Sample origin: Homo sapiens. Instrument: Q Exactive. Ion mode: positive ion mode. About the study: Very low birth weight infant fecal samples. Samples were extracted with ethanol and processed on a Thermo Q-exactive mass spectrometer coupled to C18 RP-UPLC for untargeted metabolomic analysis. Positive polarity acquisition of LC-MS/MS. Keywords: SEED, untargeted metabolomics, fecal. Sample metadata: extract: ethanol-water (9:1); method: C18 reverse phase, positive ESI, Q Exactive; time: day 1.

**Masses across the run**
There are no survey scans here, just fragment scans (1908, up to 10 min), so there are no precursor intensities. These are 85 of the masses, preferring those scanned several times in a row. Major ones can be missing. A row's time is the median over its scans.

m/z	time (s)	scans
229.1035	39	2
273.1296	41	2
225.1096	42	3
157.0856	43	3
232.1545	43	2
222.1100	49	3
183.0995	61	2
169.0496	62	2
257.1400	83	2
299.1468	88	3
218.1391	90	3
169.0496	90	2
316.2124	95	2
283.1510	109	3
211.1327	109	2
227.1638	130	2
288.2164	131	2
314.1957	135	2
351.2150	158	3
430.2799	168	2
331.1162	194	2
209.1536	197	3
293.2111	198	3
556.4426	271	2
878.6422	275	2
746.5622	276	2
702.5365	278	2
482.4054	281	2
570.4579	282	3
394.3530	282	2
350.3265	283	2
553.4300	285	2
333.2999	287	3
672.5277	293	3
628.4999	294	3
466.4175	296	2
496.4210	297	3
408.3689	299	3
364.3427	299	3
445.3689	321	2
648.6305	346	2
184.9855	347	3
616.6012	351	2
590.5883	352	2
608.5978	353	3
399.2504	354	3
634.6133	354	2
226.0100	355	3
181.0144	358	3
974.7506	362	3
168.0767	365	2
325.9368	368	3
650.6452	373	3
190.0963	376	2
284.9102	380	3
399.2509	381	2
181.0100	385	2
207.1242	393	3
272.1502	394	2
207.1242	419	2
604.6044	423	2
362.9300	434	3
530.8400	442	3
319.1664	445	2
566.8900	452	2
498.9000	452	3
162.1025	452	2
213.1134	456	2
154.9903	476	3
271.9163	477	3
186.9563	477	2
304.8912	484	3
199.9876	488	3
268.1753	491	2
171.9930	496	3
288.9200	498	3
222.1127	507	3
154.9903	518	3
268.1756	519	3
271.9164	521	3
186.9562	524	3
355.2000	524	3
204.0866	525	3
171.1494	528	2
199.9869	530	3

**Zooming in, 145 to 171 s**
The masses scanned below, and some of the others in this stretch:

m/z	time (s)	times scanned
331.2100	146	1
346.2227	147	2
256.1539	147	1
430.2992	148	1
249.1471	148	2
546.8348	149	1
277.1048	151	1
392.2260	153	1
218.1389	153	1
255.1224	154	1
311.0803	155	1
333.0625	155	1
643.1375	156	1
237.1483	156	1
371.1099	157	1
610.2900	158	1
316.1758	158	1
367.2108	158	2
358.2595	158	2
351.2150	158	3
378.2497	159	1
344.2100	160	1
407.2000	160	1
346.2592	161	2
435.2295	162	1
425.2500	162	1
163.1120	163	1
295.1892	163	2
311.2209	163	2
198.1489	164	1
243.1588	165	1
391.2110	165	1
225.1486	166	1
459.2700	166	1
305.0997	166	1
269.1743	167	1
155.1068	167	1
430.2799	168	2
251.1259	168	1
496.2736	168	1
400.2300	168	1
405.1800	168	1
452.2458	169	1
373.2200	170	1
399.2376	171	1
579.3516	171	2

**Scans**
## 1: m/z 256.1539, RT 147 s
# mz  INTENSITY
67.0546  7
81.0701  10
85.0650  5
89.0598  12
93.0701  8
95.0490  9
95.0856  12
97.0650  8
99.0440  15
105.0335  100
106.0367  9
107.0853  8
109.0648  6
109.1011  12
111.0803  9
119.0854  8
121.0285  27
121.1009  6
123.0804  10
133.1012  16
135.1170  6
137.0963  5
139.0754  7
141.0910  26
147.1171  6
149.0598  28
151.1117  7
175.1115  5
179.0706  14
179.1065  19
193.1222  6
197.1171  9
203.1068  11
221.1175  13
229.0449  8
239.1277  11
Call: Likely formula C13H18O4 ([M+NH4]+, ion C13H22NO4+). Confidence 0.88.
Assigned peaks: 67.0546 C5H7+; 81.0701 C6H9+; 85.0650 C5H9O+; 89.0598 C4H9O2+; 93.0701 C7H9+; 95.0490 C6H7O+; 95.0856 C7H11+; 97.0650 C6H9O+; 99.0440 C5H7O2+; 105.0335 C7H5O+; 107.0853 C8H11+; 109.0648 C7H9O+; 109.1011 C8H13+; 111.0803 C7H11O+; 119.0854 C9H11+; 121.0285 C7H5O2+; 121.1009 C9H13+; 123.0804 C8H11O+; 133.1012 C10H13+; 135.1170 C10H15+; 137.0963 C9H13O+; 139.0754 C8H11O2+; 141.0910 C8H13O2+; 147.1171 C11H15+; 151.1117 C10H15O+; 175.1115 C12H15O+; 179.0706 C10H11O3+; 179.1065 C11H15O2+ (C2H7NO2 lost); 193.1222 C12H17O2+ (CH5NO2 lost); 197.1171 C11H17O3+ (C2H5NO lost); 203.1068 C13H15O2+ (2 H2O + NH3 lost); 221.1175 C13H17O3+ (H2O + NH3 lost); 239.1277 C13H19O4+ (NH3 lost)

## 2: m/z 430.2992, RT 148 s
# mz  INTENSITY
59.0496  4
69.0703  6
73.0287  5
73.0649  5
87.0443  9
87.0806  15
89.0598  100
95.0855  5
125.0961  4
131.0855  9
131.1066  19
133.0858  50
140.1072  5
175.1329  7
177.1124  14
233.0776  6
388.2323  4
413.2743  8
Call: Tentatively CCCOCCOCCOCCOCCOCCOCCOCCOCCO (C19H40O9, [M+NH4]+). Confidence 0.52. Likely class: Organooxygen compounds.
Assigned peaks: 59.0496 C3H7O+; 69.0703 C5H9+; 73.0287 C3H5O2+; 73.0649 C4H9O+; 87.0443 C4H7O2+; 87.0806 C5H11O+; 89.0598 C4H9O2+; 95.0855 C7H11+; 125.0961 C8H13O+; 131.0855 C10H11+; 131.1066 C7H15O2+; 133.0858 C6H13O3+; 175.1329 C9H19O3+; 177.1124 C8H17O4+; 413.2743 C19H41O9+ (NH3 lost)
Candidates for C19H40O9 [M+NH4]+, with the chance of each: CCCOCCOCCOCCOCCOCCOCCOCCOCCO 0.52; CC(C)OCCOCCOCCOCCOCCOCCOCCOCCO 0.07; not listed 0.41

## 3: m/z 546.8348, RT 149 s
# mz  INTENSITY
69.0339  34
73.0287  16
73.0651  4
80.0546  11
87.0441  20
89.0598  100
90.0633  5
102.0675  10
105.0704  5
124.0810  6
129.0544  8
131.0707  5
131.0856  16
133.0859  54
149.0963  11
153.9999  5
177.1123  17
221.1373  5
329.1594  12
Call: Low-mass fragments fit 149.0963 C10H13O+, 131.0856 C10H11+, 131.0707 C6H11O3+, 89.0598 C4H9O2+, 87.0441 C4H7O2+, 73.0287 C3H5O2+, 69.0339 C4H5O+. No formula scored well. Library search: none.

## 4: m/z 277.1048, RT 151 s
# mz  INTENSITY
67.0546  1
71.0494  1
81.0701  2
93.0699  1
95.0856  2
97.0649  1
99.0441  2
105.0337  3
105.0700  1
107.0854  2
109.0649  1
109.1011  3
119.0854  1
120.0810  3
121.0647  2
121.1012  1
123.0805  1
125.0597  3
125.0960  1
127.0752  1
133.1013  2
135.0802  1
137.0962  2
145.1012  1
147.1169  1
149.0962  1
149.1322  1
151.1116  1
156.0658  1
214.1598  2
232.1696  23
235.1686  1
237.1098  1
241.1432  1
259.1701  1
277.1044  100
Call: Low-mass fragments fit 147.1169 C11H15+, 133.1013 C10H13+, 120.0810 C8H10N+, 109.1011 C8H13+, 107.0854 C8H11+, 105.0700 C8H9+, 95.0856 C7H11+, 93.0699 C7H9+, 81.0701 C6H9+, 71.0494 C4H7O+. No formula scored well. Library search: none.

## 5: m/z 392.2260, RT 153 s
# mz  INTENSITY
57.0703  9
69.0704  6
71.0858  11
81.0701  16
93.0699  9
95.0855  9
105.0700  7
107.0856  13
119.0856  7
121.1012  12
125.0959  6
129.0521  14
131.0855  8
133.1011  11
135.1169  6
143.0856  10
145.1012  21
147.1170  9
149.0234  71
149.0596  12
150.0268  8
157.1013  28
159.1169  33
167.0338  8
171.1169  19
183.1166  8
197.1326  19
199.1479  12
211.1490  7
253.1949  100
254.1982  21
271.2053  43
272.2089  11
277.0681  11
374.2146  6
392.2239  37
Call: Tentative composition C22H34NO3S+. Confidence 0.81.
Assigned peaks: 57.0703 C4H9+; 69.0704 C5H9+; 71.0858 C5H11+; 81.0701 C6H9+; 93.0699 C7H9+; 95.0855 C7H11+; 105.0700 C8H9+; 107.0856 C8H11+; 119.0856 C9H11+; 121.1012 C9H13+; 125.0959 C8H13O+; 131.0855 C10H11+; 133.1011 C10H13+; 135.1169 C10H15+; 143.0856 C11H11+; 145.1012 C11H13+; 147.1170 C11H15+; 149.0234 C8H5O3+; 149.0596 C9H9O2+; 157.1013 C12H13+; 159.1169 C12H15+; 171.1169 C13H15+; 183.1166 C14H15+; 197.1326 C15H17+; 199.1479 C15H19+; 211.1490 C16H19+; 253.1949 C19H25+; 271.2053 C19H27O+; 374.2146 C22H32NO2S+ (H2O lost); 392.2239 C22H34NO3S+ precursor

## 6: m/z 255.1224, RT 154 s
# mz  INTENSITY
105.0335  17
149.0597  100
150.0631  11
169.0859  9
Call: [M+H]+ of C13H18O5, probably 2-[2-(2-hydroxyethoxy)ethoxy]ethyl benzoate, O=C(OCCOCCOCCO)c1ccccc1. Confidence 0.79. Likely class: Benzene and substituted derivatives.
Assigned peaks: 105.0335 C7H5O+ benzoyl; 149.0597 C9H9O2+; 169.0859 C9H13O3+ (C4H6O2 lost)
Candidates for C13H18O5 [M+H]+, with the chance of each: 2-[2-(2-hydroxyethoxy)ethoxy]ethyl benzoate, O=C(OCCOCCOCCO)c1ccccc1 0.79; not listed 0.21

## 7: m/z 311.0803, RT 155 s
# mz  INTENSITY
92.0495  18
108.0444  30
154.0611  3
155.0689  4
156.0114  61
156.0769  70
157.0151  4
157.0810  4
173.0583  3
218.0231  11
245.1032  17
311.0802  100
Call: [M+H]+ of Sulfadimethoxine (C12H14N4O4S); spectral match. COc1cc(NS(=O)(=O)c2ccc(N)cc2)nc(OC)n1 Alternative with the same formula: Sulfadoxine (COc1ncnc(NS(=O)(=O)c2ccc(N)cc2)c1OC). Compound class: Benzene and substituted derivatives.
Assigned peaks: 92.0495 C6H6N+; 108.0444 C6H6NO+; 154.0611 C6H8N3O2+; 156.0114 C6H6NO2S+; 156.0769 C6H10N3O2+; 218.0231 C6H8N3O4S+ (C6H7N lost); 245.1032 C12H13N4O2+ (H2O2S lost); 311.0802 C12H15N4O4S+ precursor

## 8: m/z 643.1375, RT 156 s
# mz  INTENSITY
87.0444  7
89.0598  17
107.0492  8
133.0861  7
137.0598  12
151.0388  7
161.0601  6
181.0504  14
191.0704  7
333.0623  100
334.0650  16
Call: Appears at about the same time as scan 7, and the two masses fit one molecule, C12H14N4O4S, as [M+H]+ there and [2M+Na]+ here. Without that clue: Low-mass fragments fit 89.0598 C4H9O2+, 87.0444 C4H7O2+. No formula scored well. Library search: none.

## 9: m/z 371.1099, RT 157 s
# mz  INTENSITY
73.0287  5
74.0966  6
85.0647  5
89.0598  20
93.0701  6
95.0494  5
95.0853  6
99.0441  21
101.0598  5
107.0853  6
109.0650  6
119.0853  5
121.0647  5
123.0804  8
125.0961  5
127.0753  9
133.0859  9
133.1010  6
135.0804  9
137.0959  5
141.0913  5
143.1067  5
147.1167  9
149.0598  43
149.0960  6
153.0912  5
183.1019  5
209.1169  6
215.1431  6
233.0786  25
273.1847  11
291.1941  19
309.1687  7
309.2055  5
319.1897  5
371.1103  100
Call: Likely formula C18H20O7 ([M+Na]+, ion C18H20NaO7+). Confidence 0.80.
Assigned peaks: 73.0287 C3H5O2+; 85.0647 C5H9O+; 89.0598 C4H9O2+; 93.0701 C7H9+; 95.0494 C6H7O+; 95.0853 C7H11+; 99.0441 C5H7O2+; 101.0598 C5H9O2+; 107.0853 C8H11+; 109.0650 C7H9O+; 119.0853 C9H11+; 121.0647 C8H9O+; 123.0804 C8H11O+; 125.0961 C8H13O+; 127.0753 C7H11O2+; 133.0859 C6H13O3+; 133.1010 C10H13+; 135.0804 C9H11O+; 137.0959 C9H13O+; 141.0913 C8H13O2+; 143.1067 C8H15O2+; 147.1167 C11H15+; 149.0598 C9H9O2+; 149.0960 C10H13O+; 153.0912 C9H13O2+; 183.1019 C10H15O3+; 209.1169 C12H17O3+; 215.1431 C15H19O+; 233.0786 C11H14NaO4+; 371.1103 C18H20NaO7+ precursor

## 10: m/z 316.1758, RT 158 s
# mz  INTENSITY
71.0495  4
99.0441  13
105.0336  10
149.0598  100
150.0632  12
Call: [M+NH4]+ of C15H22O6, probably 2-[2-[2-(2-hydroxyethoxy)ethoxy]ethoxy]ethyl benzoate, O=C(OCCOCCOCCOCCO)c1ccccc1. Confidence 0.74.
Assigned peaks: 71.0495 C4H7O+; 99.0441 C5H7O2+; 105.0336 C7H5O+ benzoyl; 149.0598 C9H9O2+
Candidates for C15H22O6 [M+NH4]+, with the chance of each: 2-[2-[2-(2-hydroxyethoxy)ethoxy]ethoxy]ethyl benzoate, O=C(OCCOCCOCCOCCO)c1ccccc1 0.74; not listed 0.26

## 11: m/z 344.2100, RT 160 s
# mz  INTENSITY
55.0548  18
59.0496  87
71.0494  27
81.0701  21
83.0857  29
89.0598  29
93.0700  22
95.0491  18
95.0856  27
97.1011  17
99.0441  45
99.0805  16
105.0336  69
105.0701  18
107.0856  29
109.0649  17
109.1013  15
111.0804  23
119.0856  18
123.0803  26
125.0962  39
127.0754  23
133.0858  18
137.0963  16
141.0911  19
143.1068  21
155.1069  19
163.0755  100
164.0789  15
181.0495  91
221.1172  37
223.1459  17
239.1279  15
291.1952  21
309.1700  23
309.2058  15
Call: Low-mass fragments fit 155.1069 C9H15O2+, 137.0963 C9H13O+, 119.0856 C9H11+, 109.1013 C8H13+, 107.0856 C8H11+, 105.0701 C8H9+, 97.1011 C7H13+, 95.0856 C7H11+, 93.0700 C7H9+, 89.0598 C4H9O2+, 83.0857 C6H11+, 81.0701 C6H9+, 71.0494 C4H7O+, 59.0496 C3H7O+, 55.0548 C4H7+. No formula scored well. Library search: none.

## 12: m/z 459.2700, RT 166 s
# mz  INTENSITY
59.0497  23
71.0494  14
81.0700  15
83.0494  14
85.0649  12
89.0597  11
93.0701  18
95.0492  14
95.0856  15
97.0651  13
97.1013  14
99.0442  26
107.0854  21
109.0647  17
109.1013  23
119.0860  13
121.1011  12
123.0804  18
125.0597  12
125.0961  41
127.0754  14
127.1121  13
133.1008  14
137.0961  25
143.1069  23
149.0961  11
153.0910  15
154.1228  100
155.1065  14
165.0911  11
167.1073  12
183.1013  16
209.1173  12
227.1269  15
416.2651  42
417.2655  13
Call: Likely formula C22H38N2O8 ([M+H]+, ion C22H39N2O8+). A better scan would help confirm this. Confidence 0.87.
Assigned peaks: 59.0497 C3H7O+; 71.0494 C4H7O+; 81.0700 C6H9+; 83.0494 C5H7O+; 85.0649 C5H9O+; 89.0597 C4H9O2+; 93.0701 C7H9+; 95.0492 C6H7O+; 95.0856 C7H11+; 97.0651 C6H9O+; 97.1013 C7H13+; 99.0442 C5H7O2+; 107.0854 C8H11+; 109.0647 C7H9O+; 109.1013 C8H13+; 119.0860 C9H11+; 121.1011 C9H13+; 123.0804 C8H11O+; 125.0597 C7H9O2+; 125.0961 C8H13O+; 127.0754 C7H11O2+; 127.1121 C8H15O+; 133.1008 C10H13+; 137.0961 C9H13O+; 143.1069 C8H15O2+; 149.0961 C10H13O+; 153.0910 C9H13O2+; 154.1228 C9H16NO+; 155.1065 C9H15O2+; 165.0911 C10H13O2+; 167.1073 C10H15O2+; 183.1013 C10H15O3+; 209.1173 C12H17O3+; 227.1269 C12H19O4+; 416.2651 C21H38NO7+ (HNCO lost)

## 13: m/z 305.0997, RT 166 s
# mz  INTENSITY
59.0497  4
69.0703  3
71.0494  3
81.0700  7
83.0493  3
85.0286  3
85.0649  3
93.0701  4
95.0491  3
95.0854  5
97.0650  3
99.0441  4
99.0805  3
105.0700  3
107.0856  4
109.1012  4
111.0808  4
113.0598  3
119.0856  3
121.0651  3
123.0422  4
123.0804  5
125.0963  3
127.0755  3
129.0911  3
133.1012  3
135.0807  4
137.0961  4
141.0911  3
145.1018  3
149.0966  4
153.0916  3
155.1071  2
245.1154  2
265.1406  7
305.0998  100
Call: Likely formula C14H18O6 ([M+Na]+, ion C14H18NaO6+). Confidence 0.79.
Assigned peaks: 59.0497 C3H7O+; 69.0703 C5H9+; 71.0494 C4H7O+; 81.0700 C6H9+; 83.0493 C5H7O+; 85.0286 C4H5O2+; 85.0649 C5H9O+; 93.0701 C7H9+; 95.0491 C6H7O+; 95.0854 C7H11+; 97.0650 C6H9O+; 99.0441 C5H7O2+; 99.0805 C6H11O+; 105.0700 C8H9+; 107.0856 C8H11+; 109.1012 C8H13+; 111.0808 C7H11O+; 113.0598 C6H9O2+; 119.0856 C9H11+; 121.0651 C8H9O+; 123.0422 C5H8NaO2+; 123.0804 C8H11O+; 125.0963 C8H13O+; 127.0755 C7H11O2+; 129.0911 C7H13O2+; 133.1012 C10H13+; 135.0807 C9H11O+; 137.0961 C9H13O+; 141.0911 C8H13O2+; 145.1018 C11H13+; 149.0966 C10H13O+; 153.0916 C9H13O2+; 155.1071 C9H15O2+; 305.0998 C14H18NaO6+ precursor
Candidates for C14H18O6 [M+Na]+, with the chance of each: diethyl 2,5-dioxobicyclo[2.2.2]octane-1,4-dicarboxylate, CCOC(=O)C12CCC(C(=O)OCC)(CC1=O)C(=O)C2 0.12; not listed 0.88

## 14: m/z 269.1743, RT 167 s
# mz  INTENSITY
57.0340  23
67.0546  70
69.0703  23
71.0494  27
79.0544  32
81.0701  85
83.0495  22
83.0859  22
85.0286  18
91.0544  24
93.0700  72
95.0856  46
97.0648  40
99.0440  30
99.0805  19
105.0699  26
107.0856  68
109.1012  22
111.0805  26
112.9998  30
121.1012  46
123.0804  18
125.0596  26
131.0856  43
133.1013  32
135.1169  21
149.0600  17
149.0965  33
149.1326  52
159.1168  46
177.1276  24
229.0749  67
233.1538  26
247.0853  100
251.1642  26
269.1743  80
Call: Composition C15H25O4+; not identified further. Confidence 1.00.
Assigned peaks: 57.0340 C3H5O+; 67.0546 C5H7+; 69.0703 C5H9+; 71.0494 C4H7O+; 79.0544 C6H7+; 81.0701 C6H9+; 83.0495 C5H7O+; 83.0859 C6H11+; 85.0286 C4H5O2+; 91.0544 C7H7+; 93.0700 C7H9+; 95.0856 C7H11+; 97.0648 C6H9O+; 99.0440 C5H7O2+; 99.0805 C6H11O+; 105.0699 C8H9+; 107.0856 C8H11+; 109.1012 C8H13+; 111.0805 C7H11O+; 121.1012 C9H13+; 123.0804 C8H11O+; 125.0596 C7H9O2+; 131.0856 C10H11+; 133.1013 C10H13+; 135.1169 C10H15+; 149.0965 C10H13O+; 149.1326 C11H17+; 159.1168 C12H15+; 177.1276 C12H17O+ (C3H8O3 lost); 233.1538 C15H21O2+ (2 H2O lost); 251.1642 C15H23O3+ (H2O lost); 269.1743 C15H25O4+ precursor

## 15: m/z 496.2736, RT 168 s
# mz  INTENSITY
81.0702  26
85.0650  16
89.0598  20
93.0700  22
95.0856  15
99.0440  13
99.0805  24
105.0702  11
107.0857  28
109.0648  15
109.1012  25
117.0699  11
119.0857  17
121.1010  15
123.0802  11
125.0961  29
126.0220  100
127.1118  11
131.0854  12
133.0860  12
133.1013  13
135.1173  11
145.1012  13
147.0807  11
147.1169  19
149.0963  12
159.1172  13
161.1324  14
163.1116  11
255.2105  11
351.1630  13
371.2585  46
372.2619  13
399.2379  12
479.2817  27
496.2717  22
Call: Composition C26H42NO6S+; not identified further. Confidence 0.91. Likely class: Steroids and steroid derivatives. A better scan would help confirm this.
Assigned peaks: 81.0702 C6H9+; 85.0650 C5H9O+; 93.0700 C7H9+; 95.0856 C7H11+; 99.0440 C5H7O2+; 99.0805 C6H11O+; 105.0702 C8H9+; 107.0857 C8H11+; 109.0648 C7H9O+; 109.1012 C8H13+; 117.0699 C9H9+; 119.0857 C9H11+; 121.1010 C9H13+; 123.0802 C8H11O+; 125.0961 C8H13O+; 126.0220 C2H8NO3S+; 127.1118 C8H15O+; 131.0854 C10H11+; 133.1013 C10H13+; 135.1173 C10H15+; 145.1012 C11H13+; 147.0807 C10H11O+; 147.1169 C11H15+; 149.0963 C10H13O+; 159.1172 C12H15+; 161.1324 C12H17+; 163.1116 C11H15O+; 255.2105 C19H27+; 351.1630 C19H27O4S+; 371.2585 C24H35O3+; 496.2717 C26H42NO6S+ precursor

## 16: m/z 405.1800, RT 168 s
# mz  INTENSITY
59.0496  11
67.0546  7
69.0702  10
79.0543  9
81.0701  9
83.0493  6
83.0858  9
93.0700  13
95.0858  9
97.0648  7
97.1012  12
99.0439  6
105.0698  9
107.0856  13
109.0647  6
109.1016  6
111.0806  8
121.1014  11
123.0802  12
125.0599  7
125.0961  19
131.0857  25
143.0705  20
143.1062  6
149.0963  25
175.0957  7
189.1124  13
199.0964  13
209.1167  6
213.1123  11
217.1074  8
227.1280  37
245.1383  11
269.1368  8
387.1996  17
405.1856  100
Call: Low-mass fragments fit 143.0705 C7H11O3+, 131.0857 C10H11+, 125.0599 C7H9O2+, 121.1014 C9H13+, 109.1016 C8H13+, 107.0856 C8H11+, 105.0698 C8H9+, 97.1012 C7H13+, 95.0858 C7H11+, 93.0700 C7H9+, 83.0858 C6H11+, 83.0493 C5H7O+, 81.0701 C6H9+, 79.0543 C6H7+, 69.0702 C5H9+, 67.0546 C5H7+, 59.0496 C3H7O+. Tentative formulas, best first: C24H25N2O4+, score 0.09. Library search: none.

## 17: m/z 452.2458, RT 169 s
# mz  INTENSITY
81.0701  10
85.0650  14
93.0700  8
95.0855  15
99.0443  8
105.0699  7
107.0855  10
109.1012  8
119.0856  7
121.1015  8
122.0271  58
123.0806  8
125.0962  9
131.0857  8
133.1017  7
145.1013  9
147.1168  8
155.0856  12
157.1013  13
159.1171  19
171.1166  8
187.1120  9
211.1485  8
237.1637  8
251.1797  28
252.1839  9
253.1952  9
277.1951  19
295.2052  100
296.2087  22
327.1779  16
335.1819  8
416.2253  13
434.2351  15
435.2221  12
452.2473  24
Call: Tentative composition C24H38NO5S+. A better scan would help confirm this. Confidence 0.72.
Assigned peaks: 81.0701 C6H9+; 85.0650 C5H9O+; 93.0700 C7H9+; 95.0855 C7H11+; 99.0443 C5H7O2+; 105.0699 C8H9+; 107.0855 C8H11+; 109.1012 C8H13+; 119.0856 C9H11+; 121.1015 C9H13+; 122.0271 C3H8NO2S+; 123.0806 C8H11O+; 125.0962 C8H13O+; 131.0857 C10H11+; 133.1017 C10H13+; 145.1013 C11H13+; 147.1168 C11H15+; 155.0856 C12H11+; 157.1013 C12H13+; 159.1171 C12H15+; 171.1166 C13H15+; 187.1120 C13H15O+; 211.1485 C16H19+; 237.1637 C18H21+; 251.1797 C19H23+; 253.1952 C19H25+; 277.1951 C21H25+; 295.2052 C21H27O+; 327.1779 C21H27OS+; 335.1819 C23H27S+; 416.2253 C24H34NO3S+ (2 H2O lost); 434.2351 C24H36NO4S+ (H2O lost); 435.2221 C24H35O5S+ (NH3 lost); 452.2473 C24H38NO5S+ precursor

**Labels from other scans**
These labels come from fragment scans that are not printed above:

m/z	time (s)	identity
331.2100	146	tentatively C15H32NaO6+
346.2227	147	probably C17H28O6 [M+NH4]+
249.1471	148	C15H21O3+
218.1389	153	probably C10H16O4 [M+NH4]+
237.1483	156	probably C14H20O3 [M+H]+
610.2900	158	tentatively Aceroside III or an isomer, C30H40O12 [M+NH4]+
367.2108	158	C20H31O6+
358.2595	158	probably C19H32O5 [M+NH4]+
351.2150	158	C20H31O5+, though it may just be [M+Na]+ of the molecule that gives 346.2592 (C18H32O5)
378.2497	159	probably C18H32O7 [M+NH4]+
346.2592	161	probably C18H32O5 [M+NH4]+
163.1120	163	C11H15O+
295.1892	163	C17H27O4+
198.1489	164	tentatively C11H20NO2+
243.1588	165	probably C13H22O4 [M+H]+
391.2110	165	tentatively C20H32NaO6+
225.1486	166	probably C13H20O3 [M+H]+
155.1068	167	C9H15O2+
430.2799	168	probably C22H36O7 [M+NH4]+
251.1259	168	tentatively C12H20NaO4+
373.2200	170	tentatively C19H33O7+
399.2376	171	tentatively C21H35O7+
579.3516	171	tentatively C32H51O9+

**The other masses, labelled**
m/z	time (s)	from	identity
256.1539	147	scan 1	probably C13H18O4 [M+NH4]+
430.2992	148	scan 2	tentatively CCCOCCOCCOCCOCCOCCOCCOCCOCCO, C19H40O9 [M+NH4]+, usually a lab contaminant
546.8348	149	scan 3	unlabelled
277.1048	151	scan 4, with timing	probably [M+Na]+ of the molecule that gives 255.1224 (likely 2-[2-(2-hydroxyethoxy)ethoxy]ethyl benzoate), usually a lab contaminant
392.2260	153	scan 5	tentatively C22H34NO3S+
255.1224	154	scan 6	likely 2-[2-(2-hydroxyethoxy)ethoxy]ethyl benzoate, C13H18O5 [M+H]+, usually a lab contaminant
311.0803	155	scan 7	putatively Sulfadimethoxine or an isomer, C12H14N4O4S [M+H]+, often an added standard
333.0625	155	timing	probably [M+Na]+ of the molecule that gives 311.0803 (putatively Sulfadimethoxine or an isomer), often an added standard
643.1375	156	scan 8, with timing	probably [2M+Na]+ of the molecule that gives 311.0803 (putatively Sulfadimethoxine or an isomer), often an added standard
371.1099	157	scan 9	probably C18H20O7 [M+Na]+
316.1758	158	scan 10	likely 2-[2-[2-(2-hydroxyethoxy)ethoxy]ethoxy]ethyl benzoate, C15H22O6 [M+NH4]+, usually a lab contaminant
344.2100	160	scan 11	unlabelled
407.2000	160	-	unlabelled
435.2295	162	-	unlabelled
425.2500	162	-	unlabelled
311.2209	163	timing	probably [M+H-H2O]+ of the molecule that gives 346.2592 (C18H32O5)
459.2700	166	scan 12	probably C22H38N2O8 [M+H]+
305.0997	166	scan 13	probably C14H18O6 [M+Na]+
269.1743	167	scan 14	C15H25O4+
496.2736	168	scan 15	probably C26H42NO6S+
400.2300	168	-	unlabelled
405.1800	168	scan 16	unlabelled
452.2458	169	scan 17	tentatively C24H38NO5S+

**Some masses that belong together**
- At 154 s, 2 masses probably come from one molecule, likely 2-[2-(2-hydroxyethoxy)ethoxy]ethyl benzoate (C13H18O5), usually a lab contaminant: 255.1224 [M+H]+ and 277.1048 [M+Na]+.
- At 155 s, 3 masses probably come from one molecule, putatively Sulfadimethoxine or an isomer (C12H14N4O4S), often an added standard: 311.0803 [M+H]+, 333.0625 [M+Na]+ and 643.1375 [2M+Na]+.
- At 161 s, 2 masses probably come from one molecule, C18H32O5: 346.2592 [M+NH4]+ and 311.2209 [M+H-H2O]+.